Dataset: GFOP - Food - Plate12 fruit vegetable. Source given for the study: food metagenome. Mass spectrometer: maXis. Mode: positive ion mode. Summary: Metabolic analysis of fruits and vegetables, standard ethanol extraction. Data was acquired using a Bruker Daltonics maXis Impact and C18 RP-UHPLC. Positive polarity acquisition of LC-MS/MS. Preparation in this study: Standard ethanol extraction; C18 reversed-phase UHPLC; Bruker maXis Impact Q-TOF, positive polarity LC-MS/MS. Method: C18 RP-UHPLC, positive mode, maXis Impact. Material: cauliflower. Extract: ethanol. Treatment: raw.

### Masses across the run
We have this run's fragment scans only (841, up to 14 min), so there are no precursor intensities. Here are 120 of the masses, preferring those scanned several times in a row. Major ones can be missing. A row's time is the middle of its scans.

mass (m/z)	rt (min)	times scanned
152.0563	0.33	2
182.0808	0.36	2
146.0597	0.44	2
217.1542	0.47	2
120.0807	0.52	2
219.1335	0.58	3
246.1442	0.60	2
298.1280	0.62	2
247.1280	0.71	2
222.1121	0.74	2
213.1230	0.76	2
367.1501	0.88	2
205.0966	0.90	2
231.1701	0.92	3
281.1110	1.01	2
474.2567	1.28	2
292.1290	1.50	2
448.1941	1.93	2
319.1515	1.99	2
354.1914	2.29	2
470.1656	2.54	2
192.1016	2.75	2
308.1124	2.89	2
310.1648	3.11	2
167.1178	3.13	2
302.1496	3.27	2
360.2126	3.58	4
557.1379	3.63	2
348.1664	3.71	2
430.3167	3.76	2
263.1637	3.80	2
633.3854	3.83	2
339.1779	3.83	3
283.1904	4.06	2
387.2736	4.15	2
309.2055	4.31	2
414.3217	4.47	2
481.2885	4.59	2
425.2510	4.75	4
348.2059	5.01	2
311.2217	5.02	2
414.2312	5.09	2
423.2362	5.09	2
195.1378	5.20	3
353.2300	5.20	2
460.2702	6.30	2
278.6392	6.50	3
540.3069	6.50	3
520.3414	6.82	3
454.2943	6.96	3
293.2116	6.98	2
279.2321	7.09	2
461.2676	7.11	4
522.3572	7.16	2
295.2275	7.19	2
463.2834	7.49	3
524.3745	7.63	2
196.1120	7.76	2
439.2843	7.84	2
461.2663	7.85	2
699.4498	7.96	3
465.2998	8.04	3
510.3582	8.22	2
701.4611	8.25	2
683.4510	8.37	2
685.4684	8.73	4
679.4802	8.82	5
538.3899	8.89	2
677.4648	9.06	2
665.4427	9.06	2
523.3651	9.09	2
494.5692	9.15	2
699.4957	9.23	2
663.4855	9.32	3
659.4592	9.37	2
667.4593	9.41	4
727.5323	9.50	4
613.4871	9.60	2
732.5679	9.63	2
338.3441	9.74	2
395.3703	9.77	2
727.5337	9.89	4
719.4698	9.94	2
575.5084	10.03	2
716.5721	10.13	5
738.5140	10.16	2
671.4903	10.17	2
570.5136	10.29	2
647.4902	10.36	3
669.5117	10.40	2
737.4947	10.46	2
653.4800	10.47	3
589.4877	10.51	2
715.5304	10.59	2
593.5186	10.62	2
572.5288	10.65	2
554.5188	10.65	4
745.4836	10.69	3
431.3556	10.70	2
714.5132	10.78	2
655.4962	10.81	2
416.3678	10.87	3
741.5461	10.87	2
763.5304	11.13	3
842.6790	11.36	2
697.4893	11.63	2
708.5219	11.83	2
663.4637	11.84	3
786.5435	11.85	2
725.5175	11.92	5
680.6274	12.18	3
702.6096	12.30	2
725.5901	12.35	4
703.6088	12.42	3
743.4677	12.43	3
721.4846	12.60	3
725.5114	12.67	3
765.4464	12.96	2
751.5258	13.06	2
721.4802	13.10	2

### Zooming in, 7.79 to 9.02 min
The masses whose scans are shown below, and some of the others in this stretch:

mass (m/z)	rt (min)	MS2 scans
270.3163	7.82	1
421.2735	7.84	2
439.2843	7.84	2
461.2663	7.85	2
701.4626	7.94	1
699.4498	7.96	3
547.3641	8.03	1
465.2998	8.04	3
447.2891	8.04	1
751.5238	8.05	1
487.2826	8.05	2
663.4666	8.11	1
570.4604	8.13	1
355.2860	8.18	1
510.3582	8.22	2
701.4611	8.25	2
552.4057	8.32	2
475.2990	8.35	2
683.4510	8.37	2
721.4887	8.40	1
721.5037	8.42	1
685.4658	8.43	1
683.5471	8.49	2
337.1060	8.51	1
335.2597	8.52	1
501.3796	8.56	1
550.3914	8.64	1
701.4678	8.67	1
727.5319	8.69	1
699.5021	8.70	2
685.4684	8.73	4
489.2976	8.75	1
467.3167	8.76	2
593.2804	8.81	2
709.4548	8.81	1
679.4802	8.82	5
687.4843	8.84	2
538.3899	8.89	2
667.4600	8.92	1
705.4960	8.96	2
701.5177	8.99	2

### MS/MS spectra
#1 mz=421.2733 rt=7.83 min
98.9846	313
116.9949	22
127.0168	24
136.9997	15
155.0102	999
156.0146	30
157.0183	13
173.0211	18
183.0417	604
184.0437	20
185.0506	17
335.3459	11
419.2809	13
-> Best ion formula, uncertain: C21H42O6P+.
Assigned peaks: 183.0417 = C5H12O5P+ | 155.0102 = C3H8O5P+ | 98.9846 = H4O4P+

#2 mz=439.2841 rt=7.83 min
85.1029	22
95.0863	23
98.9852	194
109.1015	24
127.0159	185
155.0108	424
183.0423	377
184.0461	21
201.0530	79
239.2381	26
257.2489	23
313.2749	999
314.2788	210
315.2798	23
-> [M+H]+ of C21H43O7P; a weak lead is CCCCCCCCCCCCCCCC(=O)OCC(O)COP(=O)(O)OCC or something close to it.
Assigned peaks: 313.2749 = C19H37O3+ | 201.0530 = C5H14O6P+ | 183.0423 = C5H12O5P+ | 155.0108 = C3H8O5P+ | 127.0159 = C2H8O4P+ | 98.9852 = H4O4P+

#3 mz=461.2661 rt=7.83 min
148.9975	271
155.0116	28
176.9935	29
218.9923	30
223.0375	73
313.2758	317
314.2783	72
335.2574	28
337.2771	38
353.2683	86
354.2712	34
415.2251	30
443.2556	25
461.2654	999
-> Appears at about the same time as scan 2, and the two masses fit one molecule, C21H43O7P, as [M+H]+ there and [M+Na]+ here. [M+Na]+ of C21H43O7P; a weak lead is CCCCCCCCCCCCCCCC(=O)OCC(O)COP(=O)(O)OCC or something close to it. Likely class: Glycerophospholipids.
Assigned peaks: 461.2654 = C21H43NaO7P+ precursor | 443.2556 = C21H41NaO6P+ | 415.2251 = C19H37NaO6P+ | 335.2574 = C19H36NaO3+ | 313.2758 = C19H37O3+ | 148.9975 = C2H7NaO4P+

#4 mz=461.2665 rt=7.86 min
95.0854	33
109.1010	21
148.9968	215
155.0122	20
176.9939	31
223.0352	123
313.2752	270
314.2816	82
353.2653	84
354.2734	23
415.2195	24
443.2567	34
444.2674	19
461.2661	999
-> Appears at about the same time as scan 2, and the two masses fit one molecule, C21H43O7P, as [M+H]+ there and [M+Na]+ here. [M+Na]+ of C21H43O7P; a weak lead is CCCCCCCCCCCCCCCC(=O)OCC(O)COP(=O)(O)OCC or something close to it.
Assigned peaks: 461.2661 = C21H43NaO7P+ precursor | 443.2567 = C21H41NaO6P+ | 415.2195 = C19H37NaO6P+ | 353.2653 = C19H38NaO4+ | 313.2752 = C19H37O3+ | 148.9968 = C2H7NaO4P+ | 109.1010 = C8H13+ | 95.0854 = C7H11+

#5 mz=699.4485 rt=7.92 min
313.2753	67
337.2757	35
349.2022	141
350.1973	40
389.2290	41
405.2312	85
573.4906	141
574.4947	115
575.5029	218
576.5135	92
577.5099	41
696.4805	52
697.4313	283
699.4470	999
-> Formula: undetermined. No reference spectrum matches.

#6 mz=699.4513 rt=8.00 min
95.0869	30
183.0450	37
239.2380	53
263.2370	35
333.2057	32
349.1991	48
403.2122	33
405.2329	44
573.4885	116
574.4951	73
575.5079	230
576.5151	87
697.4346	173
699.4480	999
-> Fragments with one fitting formula: 95.0869 C7H11+. Tentative formulas, best first: C38H69O7P2+, score 0.18. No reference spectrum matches.

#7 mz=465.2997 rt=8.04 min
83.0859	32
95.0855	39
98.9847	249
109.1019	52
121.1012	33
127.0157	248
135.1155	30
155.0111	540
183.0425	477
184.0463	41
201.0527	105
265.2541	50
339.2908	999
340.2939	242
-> Likely formula C23H45O7P ([M+H]+, ion C23H46O7P+). Likely class: Glycerophospholipids.
Possible structures for C23H45O7P [M+H]+ (probability): 0.48 CCCCCCCCC=CCCCCCCCC(=O)OCC(O)COP(=O)(O)OCC | 0.19 CCCCCCCCC=CCCCCCCCC(=O)OCC(O)COP(=O)(OC)OC | 0.33 something else
Assigned peaks: 339.2908 = C21H39O3+ | 265.2541 = C18H33O+ | 201.0527 = C5H14O6P+ | 183.0425 = C5H12O5P+ | 155.0111 = C3H8O5P+ | 127.0157 = C2H8O4P+ | 109.1019 = C8H13+ | 98.9847 = H4O4P+

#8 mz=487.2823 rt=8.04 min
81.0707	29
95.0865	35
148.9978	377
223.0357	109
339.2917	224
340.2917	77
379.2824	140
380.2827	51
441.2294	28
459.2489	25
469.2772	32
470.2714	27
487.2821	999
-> Appears at about the same time as scan 7, and together they fit one molecule, C23H45O7P, as [M+H]+ there and [M+Na]+ here. That would make the ion C23H45NaO7P+.
Possible structures for C23H45O7P [M+Na]+ (probability): 0.45 CCCCCCCCC=CCCCCCCCC(=O)OCC(O)COP(=O)(O)OCC | 0.25 CCCCCCCCC=CCCCCCCCC(=O)OCC(O)COP(=O)(OC)OC | 0.30 something else
Assigned peaks: 487.2821 = C23H45NaO7P+ precursor | 459.2489 = C21H41NaO7P+ | 339.2917 = C21H39O3+ | 148.9978 = C2H7NaO4P+ | 95.0865 = C7H11+ | 81.0707 = C6H9+

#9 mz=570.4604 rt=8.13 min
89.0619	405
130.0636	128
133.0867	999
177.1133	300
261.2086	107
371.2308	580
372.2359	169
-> Likely formula C29H60O9 ([M+NH4]+, ion C29H64NO9+).
Possible structures for C29H60O9 [M+NH4]+ (probability): 0.26 CCCCCCCCCCCC(C)OCCOCCOCCOCCOCCOCCOCCOCCO | 0.14 CCCCCCCCCCCCCOCCOCCOCCOCCOCCOCCOCCOCCO | 0.04 CCCCCCCCCCC(CC)OCCOCCOCCOCCOCCOCCOCCOCCO (in silico) | 0.03 CCCCCCC(CCCCCC)OCCOCCOCCOCCOCCOCCOCCOCCO (in silico) | 0.53 something else
Assigned peaks: 371.2308 = C16H35O9+ | 177.1133 = C8H17O4+ | 133.0867 = C6H13O3+

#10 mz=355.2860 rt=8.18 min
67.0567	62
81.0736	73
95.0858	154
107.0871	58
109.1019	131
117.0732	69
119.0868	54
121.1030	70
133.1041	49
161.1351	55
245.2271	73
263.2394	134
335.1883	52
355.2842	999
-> Likely formula C21H38O4 ([M+H]+, ion C21H39O4+).
Assigned peaks: 355.2842 = C21H39O4+ precursor | 263.2394 = C18H31O+ | 245.2271 = C18H29+ | 119.0868 = C9H11+ | 109.1019 = C8H13+ | 95.0858 = C7H11+

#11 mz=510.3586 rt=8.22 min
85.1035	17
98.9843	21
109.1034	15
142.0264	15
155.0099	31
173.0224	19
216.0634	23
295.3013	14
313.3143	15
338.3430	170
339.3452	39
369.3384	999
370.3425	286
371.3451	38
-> Level 3: C25H52NO7P | [M+H]+ | LPE 20:0 or isomer.
Assigned peaks: 369.3384 = C23H45O3+ | 338.3430 = C22H44NO+ | 295.3013 = C20H39O+ | 216.0634 = C5H15NO6P+ | 155.0099 = C3H8O5P+ | 98.9843 = H4O4P+

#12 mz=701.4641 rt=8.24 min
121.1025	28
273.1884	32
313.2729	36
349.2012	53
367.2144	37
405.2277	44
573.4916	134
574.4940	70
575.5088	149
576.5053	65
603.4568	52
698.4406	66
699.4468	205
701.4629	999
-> Fragments with one fitting formula: 121.1025 C9H13+. Formula: undetermined. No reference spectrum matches.

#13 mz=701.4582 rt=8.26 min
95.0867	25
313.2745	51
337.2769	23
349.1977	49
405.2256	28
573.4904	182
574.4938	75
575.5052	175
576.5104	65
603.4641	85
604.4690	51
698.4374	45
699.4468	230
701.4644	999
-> Fragments with one fitting formula: 95.0867 C7H11+. Formula: undetermined. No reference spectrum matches.

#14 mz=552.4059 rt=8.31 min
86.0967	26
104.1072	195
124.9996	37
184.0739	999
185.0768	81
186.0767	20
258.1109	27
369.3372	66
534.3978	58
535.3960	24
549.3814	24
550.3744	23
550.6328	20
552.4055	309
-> Likely formula C28H58NO7P ([M+H]+, ion C28H59NO7P+). Likely class: Glycerophospholipids.
Assigned peaks: 552.4055 = C28H59NO7P+ precursor | 369.3372 = C23H45O3+ | 184.0739 = C5H15NO4P+ | 104.1072 = C5H14NO+

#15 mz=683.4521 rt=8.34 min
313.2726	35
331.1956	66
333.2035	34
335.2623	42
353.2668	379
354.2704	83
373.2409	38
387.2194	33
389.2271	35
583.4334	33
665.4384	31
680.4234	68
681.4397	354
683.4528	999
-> Likely formula C39H64O8 ([M+Na]+, ion C39H64NaO8+).

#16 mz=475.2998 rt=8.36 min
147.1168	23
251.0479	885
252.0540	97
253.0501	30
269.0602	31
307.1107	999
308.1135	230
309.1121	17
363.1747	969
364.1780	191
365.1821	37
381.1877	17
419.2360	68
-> Likely formula C28H43O4P ([M+H]+, ion C28H44O4P+). Likely class: Organic phosphoric acids and derivatives.
Assigned peaks: 419.2360 = C24H36O4P+ | 363.1747 = C20H28O4P+ | 307.1107 = C16H20O4P+

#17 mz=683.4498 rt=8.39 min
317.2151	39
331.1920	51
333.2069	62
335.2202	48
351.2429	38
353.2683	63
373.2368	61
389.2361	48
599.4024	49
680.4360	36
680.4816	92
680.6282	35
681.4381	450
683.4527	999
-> Best ion formula, uncertain: C39H64NaO8+. This scan alone may not settle the call.

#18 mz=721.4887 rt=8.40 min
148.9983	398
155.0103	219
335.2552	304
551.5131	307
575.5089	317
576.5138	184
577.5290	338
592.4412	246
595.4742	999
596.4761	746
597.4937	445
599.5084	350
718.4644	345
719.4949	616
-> Formula: undetermined. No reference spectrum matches.

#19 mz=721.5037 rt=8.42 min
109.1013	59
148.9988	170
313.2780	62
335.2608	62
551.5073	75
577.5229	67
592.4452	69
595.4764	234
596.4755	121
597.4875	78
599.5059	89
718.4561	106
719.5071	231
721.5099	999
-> Fragments with one fitting formula: 109.1013 C8H13+. Formula: undetermined. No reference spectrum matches.

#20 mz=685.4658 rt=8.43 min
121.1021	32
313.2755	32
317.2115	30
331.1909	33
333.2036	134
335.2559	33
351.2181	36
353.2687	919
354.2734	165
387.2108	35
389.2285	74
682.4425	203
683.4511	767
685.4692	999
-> Tentative formulas, best first: C39H66NaO8+, score 0.10. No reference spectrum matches.

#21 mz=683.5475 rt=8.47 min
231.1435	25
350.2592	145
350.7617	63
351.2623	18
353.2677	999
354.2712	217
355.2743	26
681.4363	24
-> The ion is C38H76NaO8+.

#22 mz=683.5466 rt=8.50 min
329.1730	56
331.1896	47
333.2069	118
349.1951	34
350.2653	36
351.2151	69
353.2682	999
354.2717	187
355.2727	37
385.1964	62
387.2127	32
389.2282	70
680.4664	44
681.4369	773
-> The ion is C38H76NaO8+. This scan alone may not settle the call.

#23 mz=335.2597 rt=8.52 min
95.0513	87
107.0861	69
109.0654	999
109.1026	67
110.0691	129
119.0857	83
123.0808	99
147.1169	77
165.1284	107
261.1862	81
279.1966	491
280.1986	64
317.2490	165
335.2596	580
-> The ion is best explained as C21H35O3+.
Assigned peaks: 335.2596 = C21H35O3+ precursor | 317.2490 = C21H33O2+ | 279.1966 = C17H27O3+ | 261.1862 = C17H25O2+ | 165.1284 = C11H17O+ | 147.1169 = C11H15+ | 123.0808 = C8H11O+ | 119.0857 = C9H11+ | 109.1026 = C8H13+ | 109.0654 = C7H9O+ | 107.0861 = C8H11+

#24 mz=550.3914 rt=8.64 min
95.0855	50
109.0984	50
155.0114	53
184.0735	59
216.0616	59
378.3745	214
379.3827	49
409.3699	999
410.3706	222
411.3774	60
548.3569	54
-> Best ion formula, uncertain: C32H56NO4S+.
Assigned peaks: 409.3699 = C26H49O3+ | 378.3745 = C25H48NO+ | 95.0855 = C7H11+

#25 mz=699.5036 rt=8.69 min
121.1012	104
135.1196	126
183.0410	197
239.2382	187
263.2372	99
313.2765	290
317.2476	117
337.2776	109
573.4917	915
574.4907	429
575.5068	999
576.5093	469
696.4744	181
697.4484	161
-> [M+H]+ of C39H71O8P; probably CCC=CCC=CCC=CCCCCCCCC(=O)OC(COC(=O)CCCCCCCCCCCCCCC)COP(=O)(O)OCC or a near isomer.
Possible structures for C39H71O8P [M+H]+ (probability): 0.32 CCC=CCC=CCC=CCCCCCCCC(=O)OC(COC(=O)CCCCCCCCCCCCCCC)COP(=O)(O)OCC | 0.68 something else
Assigned peaks: 575.5068 = C37H67O4+ | 573.4917 = C37H65O4+ | 317.2476 = C21H33O2+ | 313.2765 = C19H37O3+ | 263.2372 = C18H31O+ | 239.2382 = C16H31O+ | 183.0410 = C5H12O5P+ | 121.1012 = C9H13+

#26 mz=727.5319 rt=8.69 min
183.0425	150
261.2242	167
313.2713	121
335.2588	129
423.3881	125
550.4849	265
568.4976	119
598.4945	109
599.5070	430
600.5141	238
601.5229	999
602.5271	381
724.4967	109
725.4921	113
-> Likely formula C41H75O8P ([M+H]+, ion C41H76O8P+). Likely class: Glycerophospholipids.
Possible structures for C41H75O8P [M+H]+ (probability): 0.52 CCC=CCC=CCC=CCCCCCCCC(=O)OC(COC(=O)CCCCCCCCCCCCCCCCC)COP(=O)(O)OCC | 0.05 CCCCCC=CCC=CCCCCCCCCCC(=O)OC(COC(=O)CCCCCCCC=CCCCCCC)COP(=O)(O)OCC | 0.43 something else
Assigned peaks: 601.5229 = C39H69O4+ | 599.5070 = C39H67O4+ | 335.2588 = C21H35O3+ | 183.0425 = C5H12O5P+

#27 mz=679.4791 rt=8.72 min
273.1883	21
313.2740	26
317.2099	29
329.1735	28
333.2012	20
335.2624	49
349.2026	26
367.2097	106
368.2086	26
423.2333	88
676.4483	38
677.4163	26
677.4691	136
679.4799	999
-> Best ion formula, uncertain: C37H68NaO9+. This scan alone may not settle the call.
Assigned peaks: 679.4799 = C37H68NaO9+ precursor | 423.2333 = C21H36NaO7+ | 349.2026 = C20H29O5+ | 333.2012 = C18H30NaO4+ | 313.2740 = C19H37O3+

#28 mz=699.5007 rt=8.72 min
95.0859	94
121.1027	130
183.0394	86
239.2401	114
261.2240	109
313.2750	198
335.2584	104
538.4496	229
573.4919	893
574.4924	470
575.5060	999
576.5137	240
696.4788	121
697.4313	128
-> [M+H]+ of C39H71O8P; probably CCC=CCC=CCC=CCCCCCCCC(=O)OC(COC(=O)CCCCCCCCCCCCCCC)COP(=O)(O)OCC or a near isomer. Likely class: Glycerophospholipids.
Possible structures for C39H71O8P [M+H]+ (probability): 0.31 CCC=CCC=CCC=CCCCCCCCC(=O)OC(COC(=O)CCCCCCCCCCCCCCC)COP(=O)(O)OCC | 0.69 something else
Assigned peaks: 575.5060 = C37H67O4+ | 573.4919 = C37H65O4+ | 335.2584 = C21H35O3+ | 313.2750 = C19H37O3+ | 121.1027 = C9H13+ | 95.0859 = C7H11+

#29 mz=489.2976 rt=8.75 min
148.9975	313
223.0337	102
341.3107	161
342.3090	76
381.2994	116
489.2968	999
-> Likely formula C23H47O7P ([M+Na]+, ion C23H47NaO7P+).
Possible structures for C23H47O7P [M+Na]+ (probability): 0.14 CCCCCCCCCCCCCCCCCC(=O)OCC(O)COP(=O)(O)OCC (in silico) | 0.06 CCCCCCCCCCCCCCCCCC(=O)OCC(O)COP(=O)(OC)OC (in silico) | 0.80 something else
Assigned peaks: 489.2968 = C23H47NaO7P+ precursor | 223.0337 = C5H13NaO6P+ | 148.9975 = C2H7NaO4P+

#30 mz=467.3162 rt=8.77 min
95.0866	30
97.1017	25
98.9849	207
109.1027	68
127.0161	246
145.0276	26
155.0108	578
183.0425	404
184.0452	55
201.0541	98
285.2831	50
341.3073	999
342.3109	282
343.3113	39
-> Appears at about the same time as scan 29, and together they fit one molecule, C23H47O7P, as [M+Na]+ there and [M+H]+ here. The ion is then C23H48O7P+.
Possible structures for C23H47O7P [M+H]+ (probability): 0.20 CCCCCCCCCCCCCCCCCC(=O)OCC(O)COP(=O)(O)OCC (in silico) | 0.80 something else
Assigned peaks: 341.3073 = C21H41O3+ | 183.0425 = C5H12O5P+ | 155.0108 = C3H8O5P+ | 127.0161 = C2H8O4P+ | 98.9849 = H4O4P+

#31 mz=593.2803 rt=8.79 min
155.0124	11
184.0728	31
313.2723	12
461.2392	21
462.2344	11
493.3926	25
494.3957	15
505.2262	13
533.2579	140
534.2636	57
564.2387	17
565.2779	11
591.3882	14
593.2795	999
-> Losses from the precursor: C2H4O2 to 533.2579, C5H8O4 to 461.2392. Tentative formulas, best first: C27H45O14+, score 0.22. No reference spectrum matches.

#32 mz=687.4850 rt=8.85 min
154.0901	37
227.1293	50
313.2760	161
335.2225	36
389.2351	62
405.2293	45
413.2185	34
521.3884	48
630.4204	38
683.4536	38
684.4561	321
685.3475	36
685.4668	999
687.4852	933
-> Tentative formulas, best first: C41H67O8+, score 0.40. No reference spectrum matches.

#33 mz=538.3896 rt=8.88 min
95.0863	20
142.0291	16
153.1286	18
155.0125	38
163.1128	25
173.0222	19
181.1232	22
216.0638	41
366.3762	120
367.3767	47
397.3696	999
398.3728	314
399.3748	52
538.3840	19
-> [M+H]+ of LPE 22:0, C27H56NO7P (rule-based lipid annotation).
Assigned peaks: 538.3840 = C27H57NO7P+ precursor | 397.3696 = C25H49O3+ | 366.3762 = C24H48NO+ | 216.0638 = C5H15NO6P+

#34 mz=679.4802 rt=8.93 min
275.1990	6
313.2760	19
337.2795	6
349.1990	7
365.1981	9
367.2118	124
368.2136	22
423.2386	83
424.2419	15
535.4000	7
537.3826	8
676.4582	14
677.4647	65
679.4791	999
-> Best ion formula, uncertain: C37H68NaO9+. This scan alone may not settle the call.
Assigned peaks: 679.4791 = C37H68NaO9+ precursor | 537.3826 = C31H53O7+ | 423.2386 = C21H36NaO7+ | 365.1981 = C20H29O6+ | 313.2760 = C19H37O3+

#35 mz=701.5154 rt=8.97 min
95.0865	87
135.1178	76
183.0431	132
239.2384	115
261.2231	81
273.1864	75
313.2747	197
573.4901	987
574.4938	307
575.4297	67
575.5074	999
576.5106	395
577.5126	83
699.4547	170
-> Likely formula C39H73O8P ([M+H]+, ion C39H74O8P+). Likely class: Glycerophospholipids.
Assigned peaks: 575.5074 = C37H67O4+ | 573.4901 = C37H65O4+ | 313.2747 = C19H37O3+ | 273.1864 = C18H25O2+ | 261.2231 = C18H29O+ | 239.2384 = C16H31O+ | 135.1178 = C10H15+ | 95.0865 = C7H11+

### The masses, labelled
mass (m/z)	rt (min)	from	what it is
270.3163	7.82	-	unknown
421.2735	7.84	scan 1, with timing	probably [M+H-H2O]+ of the molecule that gives 439.2843 (tentatively CCCCCCCCCCCCCCCC(=O)OCC(O)COP(=O)(O)OCC or an isomer)
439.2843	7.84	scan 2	tentatively CCCCCCCCCCCCCCCC(=O)OCC(O)COP(=O)(O)OCC or an isomer, C21H43O7P [M+H]+
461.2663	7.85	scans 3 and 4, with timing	probably [M+Na]+ of the molecule that gives 439.2843 (tentatively CCCCCCCCCCCCCCCC(=O)OCC(O)COP(=O)(O)OCC or an isomer)
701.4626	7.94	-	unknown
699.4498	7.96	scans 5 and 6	unknown
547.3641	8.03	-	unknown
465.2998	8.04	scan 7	probably C23H45O7P [M+H]+
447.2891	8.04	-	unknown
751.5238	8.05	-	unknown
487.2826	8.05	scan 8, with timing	probably [M+Na]+ of the molecule that gives 465.2998 (C23H45O7P)
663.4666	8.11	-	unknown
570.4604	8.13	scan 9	probably C29H60O9 [M+NH4]+
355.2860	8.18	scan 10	probably C21H38O4 [M+H]+
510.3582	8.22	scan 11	tentatively LPE 20:0 or an isomer, C25H52NO7P [M+H]+
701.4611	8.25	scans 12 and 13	unknown
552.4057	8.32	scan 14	probably C28H58NO7P [M+H]+
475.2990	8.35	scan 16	probably C28H43O4P [M+H]+
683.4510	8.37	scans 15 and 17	probably C39H64O8 [M+Na]+
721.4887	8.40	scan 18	unknown
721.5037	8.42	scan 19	unknown
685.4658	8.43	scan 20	unknown
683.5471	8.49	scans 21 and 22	C38H76NaO8+
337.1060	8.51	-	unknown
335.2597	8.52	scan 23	C21H35O3+
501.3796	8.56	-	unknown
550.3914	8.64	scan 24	tentatively C32H56NO4S+
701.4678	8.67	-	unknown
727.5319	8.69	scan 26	probably C41H75O8P [M+H]+
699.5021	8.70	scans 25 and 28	likely CCC=CCC=CCC=CCCCCCCCC(=O)OC(COC(=O)CCCCCCCCCCCCCCC)COP(=O)(O)OCC or an isomer, C39H71O8P [M+H]+
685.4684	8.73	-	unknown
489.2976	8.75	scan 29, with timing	probably [M+Na]+ of the molecule that gives 467.3167 (C23H47O7P)
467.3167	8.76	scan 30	probably C23H47O7P [M+H]+
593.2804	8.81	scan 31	unknown
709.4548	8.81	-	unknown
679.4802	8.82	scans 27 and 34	tentatively C37H68NaO9+
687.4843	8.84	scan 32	unknown
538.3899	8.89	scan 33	LPE 22:0, C27H56NO7P [M+H]+
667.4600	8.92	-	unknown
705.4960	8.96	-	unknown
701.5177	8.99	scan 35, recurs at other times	probably C39H73O8P [M+H]+ (perhaps background, or a peak's tail)

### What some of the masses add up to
- At 7.84 min, 3 masses probably come from one molecule, tentatively CCCCCCCCCCCCCCCC(=O)OCC(O)COP(=O)(O)OCC or an isomer (C21H43O7P): 439.2843 [M+H]+, 461.2663 [M+Na]+ and 421.2735 [M+H-H2O]+.
- At 8.04 min, 2 masses probably come from one molecule, C23H45O7P: 465.2998 [M+H]+ and 487.2826 [M+Na]+.
- At 8.76 min, 2 masses probably come from one molecule, C23H47O7P: 467.3167 [M+H]+ and 489.2976 [M+Na]+.